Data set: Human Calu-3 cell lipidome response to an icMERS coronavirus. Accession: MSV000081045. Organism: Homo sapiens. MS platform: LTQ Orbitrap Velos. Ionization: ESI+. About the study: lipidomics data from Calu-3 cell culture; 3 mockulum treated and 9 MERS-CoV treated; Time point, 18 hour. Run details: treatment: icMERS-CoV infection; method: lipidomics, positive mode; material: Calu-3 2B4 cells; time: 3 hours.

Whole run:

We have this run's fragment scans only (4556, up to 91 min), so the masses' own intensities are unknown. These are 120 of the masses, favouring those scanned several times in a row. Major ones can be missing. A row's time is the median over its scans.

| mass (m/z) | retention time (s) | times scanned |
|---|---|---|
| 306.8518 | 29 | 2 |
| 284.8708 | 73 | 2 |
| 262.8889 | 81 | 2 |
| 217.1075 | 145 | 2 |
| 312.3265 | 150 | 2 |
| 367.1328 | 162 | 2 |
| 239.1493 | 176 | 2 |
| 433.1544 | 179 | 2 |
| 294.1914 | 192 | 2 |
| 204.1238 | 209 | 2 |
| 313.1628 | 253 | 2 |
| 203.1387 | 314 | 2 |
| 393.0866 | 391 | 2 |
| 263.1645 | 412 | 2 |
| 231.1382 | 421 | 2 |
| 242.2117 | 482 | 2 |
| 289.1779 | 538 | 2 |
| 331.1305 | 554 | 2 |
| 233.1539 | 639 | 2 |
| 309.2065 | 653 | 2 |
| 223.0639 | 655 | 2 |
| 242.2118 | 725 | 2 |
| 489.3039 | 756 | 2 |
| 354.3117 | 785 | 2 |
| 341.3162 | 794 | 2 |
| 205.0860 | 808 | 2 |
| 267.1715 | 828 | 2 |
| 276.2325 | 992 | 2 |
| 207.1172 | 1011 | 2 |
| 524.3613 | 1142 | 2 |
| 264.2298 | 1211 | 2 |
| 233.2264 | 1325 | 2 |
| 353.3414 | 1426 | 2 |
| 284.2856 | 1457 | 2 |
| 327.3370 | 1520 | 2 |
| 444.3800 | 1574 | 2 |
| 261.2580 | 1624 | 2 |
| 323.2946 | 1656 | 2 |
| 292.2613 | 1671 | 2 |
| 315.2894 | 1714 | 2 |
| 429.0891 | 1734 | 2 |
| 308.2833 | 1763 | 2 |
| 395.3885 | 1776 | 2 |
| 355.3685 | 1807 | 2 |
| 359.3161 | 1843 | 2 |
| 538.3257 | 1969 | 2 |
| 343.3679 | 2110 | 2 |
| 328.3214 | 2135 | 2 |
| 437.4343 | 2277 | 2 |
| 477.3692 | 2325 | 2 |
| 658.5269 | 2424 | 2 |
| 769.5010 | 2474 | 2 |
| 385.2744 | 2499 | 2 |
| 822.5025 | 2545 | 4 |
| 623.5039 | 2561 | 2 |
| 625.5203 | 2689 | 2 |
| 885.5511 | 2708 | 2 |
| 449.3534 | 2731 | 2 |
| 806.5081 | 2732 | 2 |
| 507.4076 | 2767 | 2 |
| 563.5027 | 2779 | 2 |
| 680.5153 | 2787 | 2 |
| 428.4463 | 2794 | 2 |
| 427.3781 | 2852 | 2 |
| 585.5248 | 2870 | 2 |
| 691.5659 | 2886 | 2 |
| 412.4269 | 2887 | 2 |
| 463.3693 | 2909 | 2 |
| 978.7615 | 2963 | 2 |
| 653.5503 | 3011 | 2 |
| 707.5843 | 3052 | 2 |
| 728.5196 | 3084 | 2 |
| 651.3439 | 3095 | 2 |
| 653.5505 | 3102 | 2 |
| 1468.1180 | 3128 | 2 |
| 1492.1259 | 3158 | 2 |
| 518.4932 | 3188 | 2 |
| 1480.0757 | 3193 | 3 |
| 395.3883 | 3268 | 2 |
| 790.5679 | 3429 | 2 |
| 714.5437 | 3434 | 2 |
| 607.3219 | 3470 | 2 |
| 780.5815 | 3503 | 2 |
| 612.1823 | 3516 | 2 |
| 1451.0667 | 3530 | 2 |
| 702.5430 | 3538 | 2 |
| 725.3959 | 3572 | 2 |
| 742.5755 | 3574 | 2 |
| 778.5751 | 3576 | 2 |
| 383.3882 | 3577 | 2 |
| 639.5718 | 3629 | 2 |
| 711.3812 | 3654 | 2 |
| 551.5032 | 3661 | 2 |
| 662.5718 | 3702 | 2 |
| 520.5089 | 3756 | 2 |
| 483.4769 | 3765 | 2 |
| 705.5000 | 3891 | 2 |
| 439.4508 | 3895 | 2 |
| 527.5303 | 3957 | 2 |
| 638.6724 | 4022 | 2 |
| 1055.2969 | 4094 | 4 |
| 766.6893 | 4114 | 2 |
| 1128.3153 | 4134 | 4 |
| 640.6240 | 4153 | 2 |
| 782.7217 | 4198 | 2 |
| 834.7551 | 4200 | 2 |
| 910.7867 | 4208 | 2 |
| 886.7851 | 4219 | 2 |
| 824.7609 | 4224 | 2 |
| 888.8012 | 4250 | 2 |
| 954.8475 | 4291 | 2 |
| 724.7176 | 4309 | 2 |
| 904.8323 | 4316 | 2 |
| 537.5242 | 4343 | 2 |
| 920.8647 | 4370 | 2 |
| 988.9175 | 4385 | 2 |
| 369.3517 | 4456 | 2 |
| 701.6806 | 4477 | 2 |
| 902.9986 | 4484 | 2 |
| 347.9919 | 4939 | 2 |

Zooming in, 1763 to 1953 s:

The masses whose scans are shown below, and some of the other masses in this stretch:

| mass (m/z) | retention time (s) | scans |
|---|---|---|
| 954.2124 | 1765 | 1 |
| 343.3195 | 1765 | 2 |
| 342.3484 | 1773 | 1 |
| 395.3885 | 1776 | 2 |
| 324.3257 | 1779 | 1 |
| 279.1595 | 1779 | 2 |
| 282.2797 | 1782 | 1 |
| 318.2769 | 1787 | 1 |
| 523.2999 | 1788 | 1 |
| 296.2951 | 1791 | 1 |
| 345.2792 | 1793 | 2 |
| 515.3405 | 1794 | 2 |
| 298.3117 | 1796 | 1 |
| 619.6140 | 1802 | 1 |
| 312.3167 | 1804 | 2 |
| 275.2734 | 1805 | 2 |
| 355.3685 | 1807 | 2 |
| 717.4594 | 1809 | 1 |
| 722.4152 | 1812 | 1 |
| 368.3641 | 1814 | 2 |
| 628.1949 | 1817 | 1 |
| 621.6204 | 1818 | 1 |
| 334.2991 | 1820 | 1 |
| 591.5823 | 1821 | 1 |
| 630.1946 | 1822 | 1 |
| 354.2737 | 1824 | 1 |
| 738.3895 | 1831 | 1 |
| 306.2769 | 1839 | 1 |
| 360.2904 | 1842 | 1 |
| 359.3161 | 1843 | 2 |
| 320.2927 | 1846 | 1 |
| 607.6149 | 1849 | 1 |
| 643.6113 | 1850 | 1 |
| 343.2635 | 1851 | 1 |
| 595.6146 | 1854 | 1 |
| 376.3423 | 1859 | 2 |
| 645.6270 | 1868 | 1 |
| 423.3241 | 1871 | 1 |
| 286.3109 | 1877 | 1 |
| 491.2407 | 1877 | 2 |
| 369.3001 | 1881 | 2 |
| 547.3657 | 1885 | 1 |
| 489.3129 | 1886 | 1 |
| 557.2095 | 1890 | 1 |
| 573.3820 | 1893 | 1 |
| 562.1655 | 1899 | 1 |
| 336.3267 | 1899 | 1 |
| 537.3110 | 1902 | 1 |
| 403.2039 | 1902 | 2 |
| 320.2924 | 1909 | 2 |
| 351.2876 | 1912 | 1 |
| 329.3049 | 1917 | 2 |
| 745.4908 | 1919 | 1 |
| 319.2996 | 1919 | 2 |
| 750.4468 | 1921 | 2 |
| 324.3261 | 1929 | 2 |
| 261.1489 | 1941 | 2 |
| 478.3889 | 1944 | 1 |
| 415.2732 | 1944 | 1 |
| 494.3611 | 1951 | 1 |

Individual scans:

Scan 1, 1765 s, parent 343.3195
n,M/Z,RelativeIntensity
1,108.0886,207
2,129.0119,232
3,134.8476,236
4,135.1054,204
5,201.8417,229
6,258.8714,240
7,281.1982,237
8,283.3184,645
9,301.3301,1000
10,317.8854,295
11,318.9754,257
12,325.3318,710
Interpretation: Ion formula probably C21H43O3+. This scan alone may not settle the call.

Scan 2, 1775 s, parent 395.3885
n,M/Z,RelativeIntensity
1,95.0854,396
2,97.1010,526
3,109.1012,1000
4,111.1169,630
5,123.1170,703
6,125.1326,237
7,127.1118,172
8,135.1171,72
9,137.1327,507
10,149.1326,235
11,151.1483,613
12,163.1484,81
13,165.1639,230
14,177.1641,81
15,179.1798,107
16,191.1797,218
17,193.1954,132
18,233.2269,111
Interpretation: C26H51O2+; most likely C26H50O2 as [M+H]+. No structure assigned.
Assigned peaks:
  95.0854: C7H11+
  97.1010: C7H13+
  109.1012: C8H13+
  111.1169: C8H15+
  123.1170: C9H15+
  125.1326: C9H17+
  127.1118: C8H15O+
  135.1171: C10H15+
  137.1327: C10H17+
  149.1326: C11H17+
  151.1483: C11H19+
  163.1484: C12H19+
  165.1639: C12H21+
  177.1641: C13H21+
  179.1798: C13H23+
  191.1797: C14H23+
  193.1954: C14H25+

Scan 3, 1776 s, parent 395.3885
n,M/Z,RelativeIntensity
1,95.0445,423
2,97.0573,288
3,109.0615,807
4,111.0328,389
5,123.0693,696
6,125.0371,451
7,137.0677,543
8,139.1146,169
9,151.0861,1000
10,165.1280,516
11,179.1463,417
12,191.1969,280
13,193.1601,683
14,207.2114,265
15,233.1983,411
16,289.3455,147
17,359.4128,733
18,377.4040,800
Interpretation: The ion is C26H51O2+. This scan alone may not settle the call. Much of the strong signal is not assigned to this ion.

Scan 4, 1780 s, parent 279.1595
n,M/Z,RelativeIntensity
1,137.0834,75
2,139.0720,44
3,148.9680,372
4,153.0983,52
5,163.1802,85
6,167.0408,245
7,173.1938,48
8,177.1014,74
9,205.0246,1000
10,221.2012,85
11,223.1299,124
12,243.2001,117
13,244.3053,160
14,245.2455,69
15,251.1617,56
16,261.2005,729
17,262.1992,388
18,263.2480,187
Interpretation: The ion is C16H23O4+. This scan alone may not settle the call. Much of the strong signal is not assigned to this ion.

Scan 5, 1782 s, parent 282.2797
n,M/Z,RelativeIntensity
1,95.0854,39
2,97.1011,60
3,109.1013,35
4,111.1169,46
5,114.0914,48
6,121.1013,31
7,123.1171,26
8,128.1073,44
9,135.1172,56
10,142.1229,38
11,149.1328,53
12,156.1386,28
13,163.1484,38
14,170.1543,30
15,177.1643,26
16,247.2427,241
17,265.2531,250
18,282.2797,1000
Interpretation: A weak lead: FA 18:1 amide, C18H35NO, [M+H]+.
Assigned peaks:
  95.0854: C7H11+
  97.1011: C7H13+
  109.1013: C8H13+
  111.1169: C8H15+
  114.0914: C6H12NO+
  121.1013: C9H13+
  123.1171: C9H15+
  128.1073: C7H14NO+
  135.1172: C10H15+
  142.1229: C8H16NO+
  149.1328: C11H17+
  156.1386: C9H18NO+
  170.1543: C10H20NO+
  247.2427: C18H31+ (H2O + NH3 lost)
  265.2531: C18H33O+ (NH3 lost)
  282.2797: C18H36NO+ (precursor)

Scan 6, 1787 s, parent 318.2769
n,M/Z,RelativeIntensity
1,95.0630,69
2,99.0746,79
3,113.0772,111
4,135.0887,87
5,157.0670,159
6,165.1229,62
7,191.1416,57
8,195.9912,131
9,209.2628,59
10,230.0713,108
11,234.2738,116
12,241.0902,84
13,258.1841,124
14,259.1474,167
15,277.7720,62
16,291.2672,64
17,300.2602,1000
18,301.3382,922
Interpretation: Ion formula probably C19H37NNaO+. Another ion of the same compound would help confirm this. Much of the strong signal is not assigned to this ion.

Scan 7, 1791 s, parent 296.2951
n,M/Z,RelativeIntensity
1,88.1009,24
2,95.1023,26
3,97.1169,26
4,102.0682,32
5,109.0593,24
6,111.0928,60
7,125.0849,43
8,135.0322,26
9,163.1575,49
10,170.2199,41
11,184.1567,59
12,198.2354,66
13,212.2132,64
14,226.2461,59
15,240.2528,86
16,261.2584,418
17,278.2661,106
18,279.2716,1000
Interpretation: Ion formula probably C19H38NO+.

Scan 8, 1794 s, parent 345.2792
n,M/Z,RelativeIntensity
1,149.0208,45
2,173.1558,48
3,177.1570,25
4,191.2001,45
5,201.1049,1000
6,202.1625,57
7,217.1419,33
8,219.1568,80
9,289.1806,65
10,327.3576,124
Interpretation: The ion is C23H37O2+. This scan alone may not settle the call. Much of the strong signal is not assigned to this ion.

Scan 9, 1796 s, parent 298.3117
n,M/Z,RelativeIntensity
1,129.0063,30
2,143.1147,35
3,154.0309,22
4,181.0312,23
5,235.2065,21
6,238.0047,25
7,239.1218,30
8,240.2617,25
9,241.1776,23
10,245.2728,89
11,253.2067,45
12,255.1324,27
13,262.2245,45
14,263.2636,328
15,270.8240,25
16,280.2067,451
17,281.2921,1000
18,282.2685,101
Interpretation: Ion formula probably C19H40NO+. This scan alone may not settle the call. Much of the strong signal is not assigned to this ion.

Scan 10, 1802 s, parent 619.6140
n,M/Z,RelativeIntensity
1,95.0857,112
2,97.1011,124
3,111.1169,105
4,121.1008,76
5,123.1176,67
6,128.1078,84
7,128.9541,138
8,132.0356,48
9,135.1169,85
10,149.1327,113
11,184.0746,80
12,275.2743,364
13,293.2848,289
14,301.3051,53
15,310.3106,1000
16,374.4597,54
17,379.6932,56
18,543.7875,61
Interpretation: The ion is C40H79N2O2+.
Assigned peaks:
  95.0857: C7H11+
  97.1011: C7H13+
  111.1169: C8H15+
  121.1008: C9H13+
  123.1176: C9H15+
  128.1078: C7H14NO+
  135.1169: C10H15+
  149.1327: C11H17+
  275.2743: C20H35+
  293.2848: C20H37O+
  310.3106: C20H40NO+

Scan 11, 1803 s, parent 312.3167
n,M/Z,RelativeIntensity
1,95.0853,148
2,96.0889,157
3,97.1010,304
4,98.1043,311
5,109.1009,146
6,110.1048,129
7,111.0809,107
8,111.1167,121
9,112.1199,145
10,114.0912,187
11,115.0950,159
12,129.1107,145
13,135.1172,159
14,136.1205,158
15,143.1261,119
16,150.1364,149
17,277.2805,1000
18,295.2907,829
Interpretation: Losses from the precursor: NH3 to 295.2907, H2O + NH3 to 277.2805. By mass alone: 111.1167 C8H15+, 111.0809 C7H11O+, 109.1009 C8H13+, 97.1010 C7H13+, 95.0853 C7H11+. No formula scored well. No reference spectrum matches.

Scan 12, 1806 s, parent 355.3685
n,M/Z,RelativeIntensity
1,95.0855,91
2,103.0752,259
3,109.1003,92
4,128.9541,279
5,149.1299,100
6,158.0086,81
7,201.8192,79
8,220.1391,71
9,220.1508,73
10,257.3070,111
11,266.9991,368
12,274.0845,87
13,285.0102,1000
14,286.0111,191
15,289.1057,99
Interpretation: Likely siloxane background ion.

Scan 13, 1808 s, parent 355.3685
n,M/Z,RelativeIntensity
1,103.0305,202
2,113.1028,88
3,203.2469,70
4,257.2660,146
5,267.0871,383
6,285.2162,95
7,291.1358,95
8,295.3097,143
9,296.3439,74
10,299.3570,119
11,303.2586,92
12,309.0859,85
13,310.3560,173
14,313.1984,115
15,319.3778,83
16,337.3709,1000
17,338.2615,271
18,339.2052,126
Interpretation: Likely siloxane background ion. This scan alone may not settle the call.

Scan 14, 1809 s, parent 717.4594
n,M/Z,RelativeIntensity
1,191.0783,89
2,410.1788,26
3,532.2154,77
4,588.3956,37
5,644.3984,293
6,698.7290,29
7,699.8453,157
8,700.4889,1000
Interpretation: Ion formula probably C42H61N4O6+. This scan alone may not settle the call. Much of the strong signal is not assigned to this ion.

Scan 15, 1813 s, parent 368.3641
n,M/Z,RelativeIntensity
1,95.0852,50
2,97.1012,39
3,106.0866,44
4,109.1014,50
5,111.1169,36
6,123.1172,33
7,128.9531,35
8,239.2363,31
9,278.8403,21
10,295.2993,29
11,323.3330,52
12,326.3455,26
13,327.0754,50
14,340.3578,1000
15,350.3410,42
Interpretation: Candidate ion formulas, none certain: C22H46N3O+ 0.22. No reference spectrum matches.

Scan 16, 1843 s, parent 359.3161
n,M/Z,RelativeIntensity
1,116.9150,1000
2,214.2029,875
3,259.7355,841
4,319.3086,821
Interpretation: Ion formula probably C21H43O4+. This scan alone may not settle the call.

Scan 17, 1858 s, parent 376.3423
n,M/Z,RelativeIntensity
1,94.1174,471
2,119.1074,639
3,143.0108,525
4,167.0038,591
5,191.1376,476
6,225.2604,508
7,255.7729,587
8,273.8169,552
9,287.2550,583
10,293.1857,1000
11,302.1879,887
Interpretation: Ion formula probably C21H46NO4+.

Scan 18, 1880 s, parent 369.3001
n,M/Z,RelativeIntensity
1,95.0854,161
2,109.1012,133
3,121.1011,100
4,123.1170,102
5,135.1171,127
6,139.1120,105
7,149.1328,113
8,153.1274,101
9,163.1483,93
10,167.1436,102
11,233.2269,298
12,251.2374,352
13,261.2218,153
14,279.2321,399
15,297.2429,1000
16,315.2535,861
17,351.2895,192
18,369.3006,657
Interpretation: The ion is C22H41O4+.
Structure candidates, most likely first:
  1,6-dioxacyclotetracosane-7,24-dione, O=C1CCCCCCCCCCCCCCCCC(=O)OCCCCO1 as [M+H]+ (0.25)
  O=C(O)CCCCCCCCCCCCCCCCC(=O)OCCCCO as [M+H-H2O]+ (in silico) (0.04)
  other (0.71)
Assigned peaks:
  95.0854: C7H11+
  109.1012: C8H13+
  121.1011: C9H13+
  123.1170: C9H15+
  135.1171: C10H15+
  139.1120: C9H15O+
  149.1328: C11H17+
  153.1274: C10H17O+
  163.1483: C12H19+
  167.1436: C11H19O+
  233.2269: C17H29+
  251.2374: C17H31O+
  279.2321: C18H31O2+ (C4H10O2 lost)
  297.2429: C18H33O3+ (C4H8O lost)
  315.2535: C18H35O4+ (C4H6 lost)
  351.2895: C22H39O3+ (H2O lost)
  369.3006: C22H41O4+ (precursor)

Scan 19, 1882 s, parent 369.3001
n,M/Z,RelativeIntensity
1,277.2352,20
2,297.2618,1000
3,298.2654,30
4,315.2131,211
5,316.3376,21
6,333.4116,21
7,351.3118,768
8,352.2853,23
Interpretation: Ion formula probably C22H41O4+. This scan alone may not settle the call. Much of the strong signal is not assigned to this ion.

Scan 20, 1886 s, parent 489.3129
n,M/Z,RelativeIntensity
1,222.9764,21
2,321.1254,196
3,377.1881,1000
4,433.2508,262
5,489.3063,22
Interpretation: C29H46O4P+; most likely C29H45O4P as [M+H]+. No structure assigned.
Structure candidates for C29H45O4P [M+H]+, most likely first:
  bis(2,4-ditert-butylphenyl) methyl phosphate, COP(=O)(Oc1ccc(C(C)(C)C)cc1C(C)(C)C)Oc1ccc(C(C)(C)C)cc1C(C)(C)C (0.37)
  other (0.63)
Assigned peaks:
  321.1254: C17H22O4P+
  377.1881: C21H30O4P+
  433.2508: C25H38O4P+ (C4H8 lost)

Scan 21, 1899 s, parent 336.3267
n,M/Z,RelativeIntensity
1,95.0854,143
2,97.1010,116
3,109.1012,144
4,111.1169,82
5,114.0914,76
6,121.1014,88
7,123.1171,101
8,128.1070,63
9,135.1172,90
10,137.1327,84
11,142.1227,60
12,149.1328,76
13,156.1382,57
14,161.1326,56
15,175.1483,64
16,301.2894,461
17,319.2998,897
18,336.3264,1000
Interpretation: The ion is C22H42NO+.
Assigned peaks:
  95.0854: C7H11+
  97.1010: C7H13+
  109.1012: C8H13+
  111.1169: C8H15+
  114.0914: C6H12NO+
  121.1014: C9H13+
  123.1171: C9H15+
  128.1070: C7H14NO+
  135.1172: C10H15+
  137.1327: C10H17+
  142.1227: C8H16NO+
  149.1328: C11H17+
  156.1382: C9H18NO+
  161.1326: C12H17+
  175.1483: C13H19+
  301.2894: C22H37+ (H2O + NH3 lost)
  319.2998: C22H39O+ (NH3 lost)
  336.3264: C22H42NO+ (precursor)

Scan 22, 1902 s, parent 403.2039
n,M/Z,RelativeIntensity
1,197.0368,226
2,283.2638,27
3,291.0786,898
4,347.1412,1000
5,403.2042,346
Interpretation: Ion formula probably C23H32O4P+.
Structure candidates for C23H31O4P [M+H]+, most likely first:
  Cc1cc2c(c(C(C)(C)C)c1)OP(=O)(O)Oc1c(cc(C)cc1C(C)(C)C)C2 (0.27)
  other (0.73)
Assigned peaks:
  197.0368: C9H10O3P+
  291.0786: C15H16O4P+
  347.1412: C19H24O4P+ (C4H8 lost)
  403.2042: C23H32O4P+ (precursor)

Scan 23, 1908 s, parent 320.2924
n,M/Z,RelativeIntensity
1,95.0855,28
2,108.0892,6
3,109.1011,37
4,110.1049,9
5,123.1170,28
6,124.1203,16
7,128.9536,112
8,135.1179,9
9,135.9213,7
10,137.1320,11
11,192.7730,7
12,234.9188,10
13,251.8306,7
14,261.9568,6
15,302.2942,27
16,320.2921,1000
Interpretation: Ion formula probably C19H39NNaO+. Another ion of the same compound would help confirm this.

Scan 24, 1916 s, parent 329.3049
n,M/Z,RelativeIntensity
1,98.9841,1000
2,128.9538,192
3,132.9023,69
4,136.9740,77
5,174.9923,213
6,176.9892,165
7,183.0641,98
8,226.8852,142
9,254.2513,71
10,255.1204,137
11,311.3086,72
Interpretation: Ion formula probably C20H41O3+. This scan alone may not settle the call.

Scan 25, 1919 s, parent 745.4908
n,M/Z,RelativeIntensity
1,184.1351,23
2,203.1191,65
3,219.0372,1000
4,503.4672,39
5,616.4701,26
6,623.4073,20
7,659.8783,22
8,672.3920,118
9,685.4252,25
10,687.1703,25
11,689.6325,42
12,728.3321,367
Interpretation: [M+NH4]+ of C44H61N3O6; a weak lead is CC(C)(C)c1cc(O)ccc1Cn1c(=O)n(Cc2cc(C(C)(C)C)c(O)c(C(C)(C)C)c2)c(=O)n(Cc2cc(C(C)(C)C)c(O)c(C(C)(C)C)c2)c1=O or something close to it. Another ion of the same compound would help confirm this.
Assigned peaks:
  203.1191: C12H15N2O+
  219.0372: C5H7N4O6+

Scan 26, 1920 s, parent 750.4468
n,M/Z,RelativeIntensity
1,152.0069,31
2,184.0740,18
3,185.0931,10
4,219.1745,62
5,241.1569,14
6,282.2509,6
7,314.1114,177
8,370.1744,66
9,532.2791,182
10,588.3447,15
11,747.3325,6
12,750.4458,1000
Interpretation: Elutes with scan 25, and together they fit one molecule, C44H61N3O6, as [M+NH4]+ there and [M+Na]+ here. That would make the ion C44H61N3NaO6+.
Structure candidates for C44H61N3O6 [M+Na]+, most likely first:
  CC(C)(C)c1cc(Cn2c(=O)n(Cc3cc(C(C)(C)C)c(O)c(C(C)(C)C)c3)c(=O)n(Cc3cc(C(C)(C)C)c(O)c(C(C)(C)C)c3)c2=O)ccc1O (0.24)
  CCCCc1cc(O)ccc1Cn1c(=O)n(Cc2cc(CCCC)c(O)c(CCCC)c2)c(=O)n(Cc2cc(CCCC)c(O)c(CCCC)c2)c1=O (0.03)
  other (0.73)
Assigned peaks:
  152.0069: C3H3N3NaO3+
  219.1745: C15H23O+
  241.1569: C15H22NaO+
  314.1114: C14H17N3NaO4+
  370.1744: C18H25N3NaO4+
  532.2791: C29H39N3NaO5+
  750.4458: C44H61N3NaO6+ (precursor)

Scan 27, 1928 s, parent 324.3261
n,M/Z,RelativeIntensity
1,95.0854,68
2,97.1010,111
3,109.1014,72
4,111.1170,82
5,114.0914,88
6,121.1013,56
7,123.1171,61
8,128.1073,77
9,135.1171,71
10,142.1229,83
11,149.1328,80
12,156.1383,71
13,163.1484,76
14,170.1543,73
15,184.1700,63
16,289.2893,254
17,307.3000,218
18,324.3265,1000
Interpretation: C21H42NO+; most likely C21H41NO as [M+H]+. No structure assigned. Likely class: Fatty Acyls.
Assigned peaks:
  95.0854: C7H11+
  97.1010: C7H13+
  109.1014: C8H13+
  111.1170: C8H15+
  114.0914: C6H12NO+
  121.1013: C9H13+
  123.1171: C9H15+
  128.1073: C7H14NO+
  135.1171: C10H15+
  142.1229: C8H16NO+
  149.1328: C11H17+
  156.1383: C9H18NO+
  163.1484: C12H19+
  170.1543: C10H20NO+
  184.1700: C11H22NO+
  289.2893: C21H37+ (H2O + NH3 lost)
  307.3000: C21H39O+ (NH3 lost)
  324.3265: C21H42NO+ (precursor)

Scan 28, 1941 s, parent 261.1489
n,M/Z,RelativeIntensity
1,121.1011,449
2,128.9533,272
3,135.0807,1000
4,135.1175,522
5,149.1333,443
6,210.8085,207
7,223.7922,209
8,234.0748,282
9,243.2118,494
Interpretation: Ion formula probably C16H21O3+.
Assigned peaks:
  121.1011: C9H13+
  135.0807: C9H11O+
  135.1175: C10H15+
  149.1333: C11H17+

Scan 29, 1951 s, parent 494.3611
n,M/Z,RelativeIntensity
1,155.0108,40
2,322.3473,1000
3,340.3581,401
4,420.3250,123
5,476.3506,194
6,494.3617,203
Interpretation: [M+H]+ of LPE O-20:1, C25H52NO6P.
Assigned peaks:
  322.3473: C22H44N+
  340.3581: C22H46NO+
  420.3250: C22H47NO4P+ (C3H6O2 lost)
  476.3506: C25H51NO5P+ (H2O lost)
  494.3617: C25H53NO6P+ (precursor)

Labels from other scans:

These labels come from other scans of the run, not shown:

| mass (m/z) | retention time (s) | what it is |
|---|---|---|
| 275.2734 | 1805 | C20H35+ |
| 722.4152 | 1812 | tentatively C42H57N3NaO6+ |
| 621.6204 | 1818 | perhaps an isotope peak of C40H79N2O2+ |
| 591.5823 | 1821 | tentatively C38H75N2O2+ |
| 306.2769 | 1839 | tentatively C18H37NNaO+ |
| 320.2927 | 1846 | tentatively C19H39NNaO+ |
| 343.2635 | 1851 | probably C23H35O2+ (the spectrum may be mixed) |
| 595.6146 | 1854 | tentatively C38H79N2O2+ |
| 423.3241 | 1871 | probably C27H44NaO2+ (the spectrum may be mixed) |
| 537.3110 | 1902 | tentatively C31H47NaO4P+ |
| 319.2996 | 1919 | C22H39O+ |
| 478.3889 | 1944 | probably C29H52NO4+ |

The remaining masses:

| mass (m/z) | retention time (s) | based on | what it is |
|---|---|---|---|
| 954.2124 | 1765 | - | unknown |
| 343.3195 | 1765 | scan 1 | tentatively C21H43O3+ |
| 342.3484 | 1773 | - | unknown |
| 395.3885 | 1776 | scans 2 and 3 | probably C26H50O2 [M+H]+ |
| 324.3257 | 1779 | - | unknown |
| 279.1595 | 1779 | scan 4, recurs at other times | probably C16H23O4+ (the spectrum may be mixed) (perhaps background, or a peak's tail) |
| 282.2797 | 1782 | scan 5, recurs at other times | tentatively FA 18:1 amide, C18H35NO [M+H]+, usually a lab contaminant (perhaps background, or a peak's tail) |
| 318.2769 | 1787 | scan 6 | tentatively C19H37NNaO+ (the spectrum may be mixed) |
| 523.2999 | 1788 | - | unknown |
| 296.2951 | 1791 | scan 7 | tentatively C19H38NO+ |
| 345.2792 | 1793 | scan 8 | probably C23H37O2+ (the spectrum may be mixed) |
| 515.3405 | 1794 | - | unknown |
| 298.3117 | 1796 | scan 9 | tentatively C19H40NO+ (the spectrum may be mixed) |
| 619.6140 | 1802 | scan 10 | C40H79N2O2+ |
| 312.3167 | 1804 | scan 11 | unknown |
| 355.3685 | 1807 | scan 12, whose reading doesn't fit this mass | unknown |
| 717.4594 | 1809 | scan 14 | tentatively C42H61N4O6+ (the spectrum may be mixed) |
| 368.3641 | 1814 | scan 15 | unknown |
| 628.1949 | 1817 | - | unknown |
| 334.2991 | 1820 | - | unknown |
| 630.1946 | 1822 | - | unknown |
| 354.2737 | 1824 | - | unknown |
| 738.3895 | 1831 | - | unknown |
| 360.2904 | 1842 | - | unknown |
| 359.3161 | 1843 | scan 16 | tentatively C21H43O4+ |
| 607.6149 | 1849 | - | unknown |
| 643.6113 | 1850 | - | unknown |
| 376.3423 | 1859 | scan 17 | tentatively C21H46NO4+ |
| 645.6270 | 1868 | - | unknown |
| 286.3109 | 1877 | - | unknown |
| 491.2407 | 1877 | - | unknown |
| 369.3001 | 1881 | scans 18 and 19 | C22H41O4+ |
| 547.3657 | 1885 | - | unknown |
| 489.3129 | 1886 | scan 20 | probably C29H45O4P [M+H]+ |
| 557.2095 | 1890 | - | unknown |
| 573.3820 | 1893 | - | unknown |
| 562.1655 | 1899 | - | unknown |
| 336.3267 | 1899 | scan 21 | C22H42NO+ |
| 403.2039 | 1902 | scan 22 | tentatively C23H32O4P+ |
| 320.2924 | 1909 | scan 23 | tentatively C19H39NNaO+ |
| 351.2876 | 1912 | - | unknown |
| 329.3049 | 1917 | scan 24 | tentatively C20H41O3+ |
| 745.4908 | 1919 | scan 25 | tentatively CC(C)(C)c1cc(O)ccc1Cn1c(=O)n(Cc2cc(C(C)(C)C)c(O)c(C(C)(C)C)c2)c(=O)n(Cc2cc(C(C)(C)C)c(O)c(C(C)(C)C)c2)c1=O or an isomer, C44H61N3O6 [M+NH4]+, usually a lab contaminant |
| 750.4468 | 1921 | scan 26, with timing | probably [M+Na]+ of the molecule that gives 745.4908 (C44H61N3O6), usually a lab contaminant |
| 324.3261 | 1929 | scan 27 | probably C21H41NO [M+H]+ |
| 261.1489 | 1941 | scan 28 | tentatively C16H21O3+ |
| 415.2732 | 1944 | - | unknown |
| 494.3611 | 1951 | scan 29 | LPE O-20:1, C25H52NO6P [M+H]+ |

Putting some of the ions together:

- At 1919 s, 2 masses probably come from one molecule, tentatively CC(C)(C)c1cc(O)ccc1Cn1c(=O)n(Cc2cc(C(C)(C)C)c(O)c(C(C)(C)C)c2)c(=O)n(Cc2cc(C(C)(C)C)c(O)c(C(C)(C)C)c2)c1=O or an isomer (C44H61N3O6), usually a lab contaminant: 745.4908 [M+NH4]+ and 750.4468 [M+Na]+.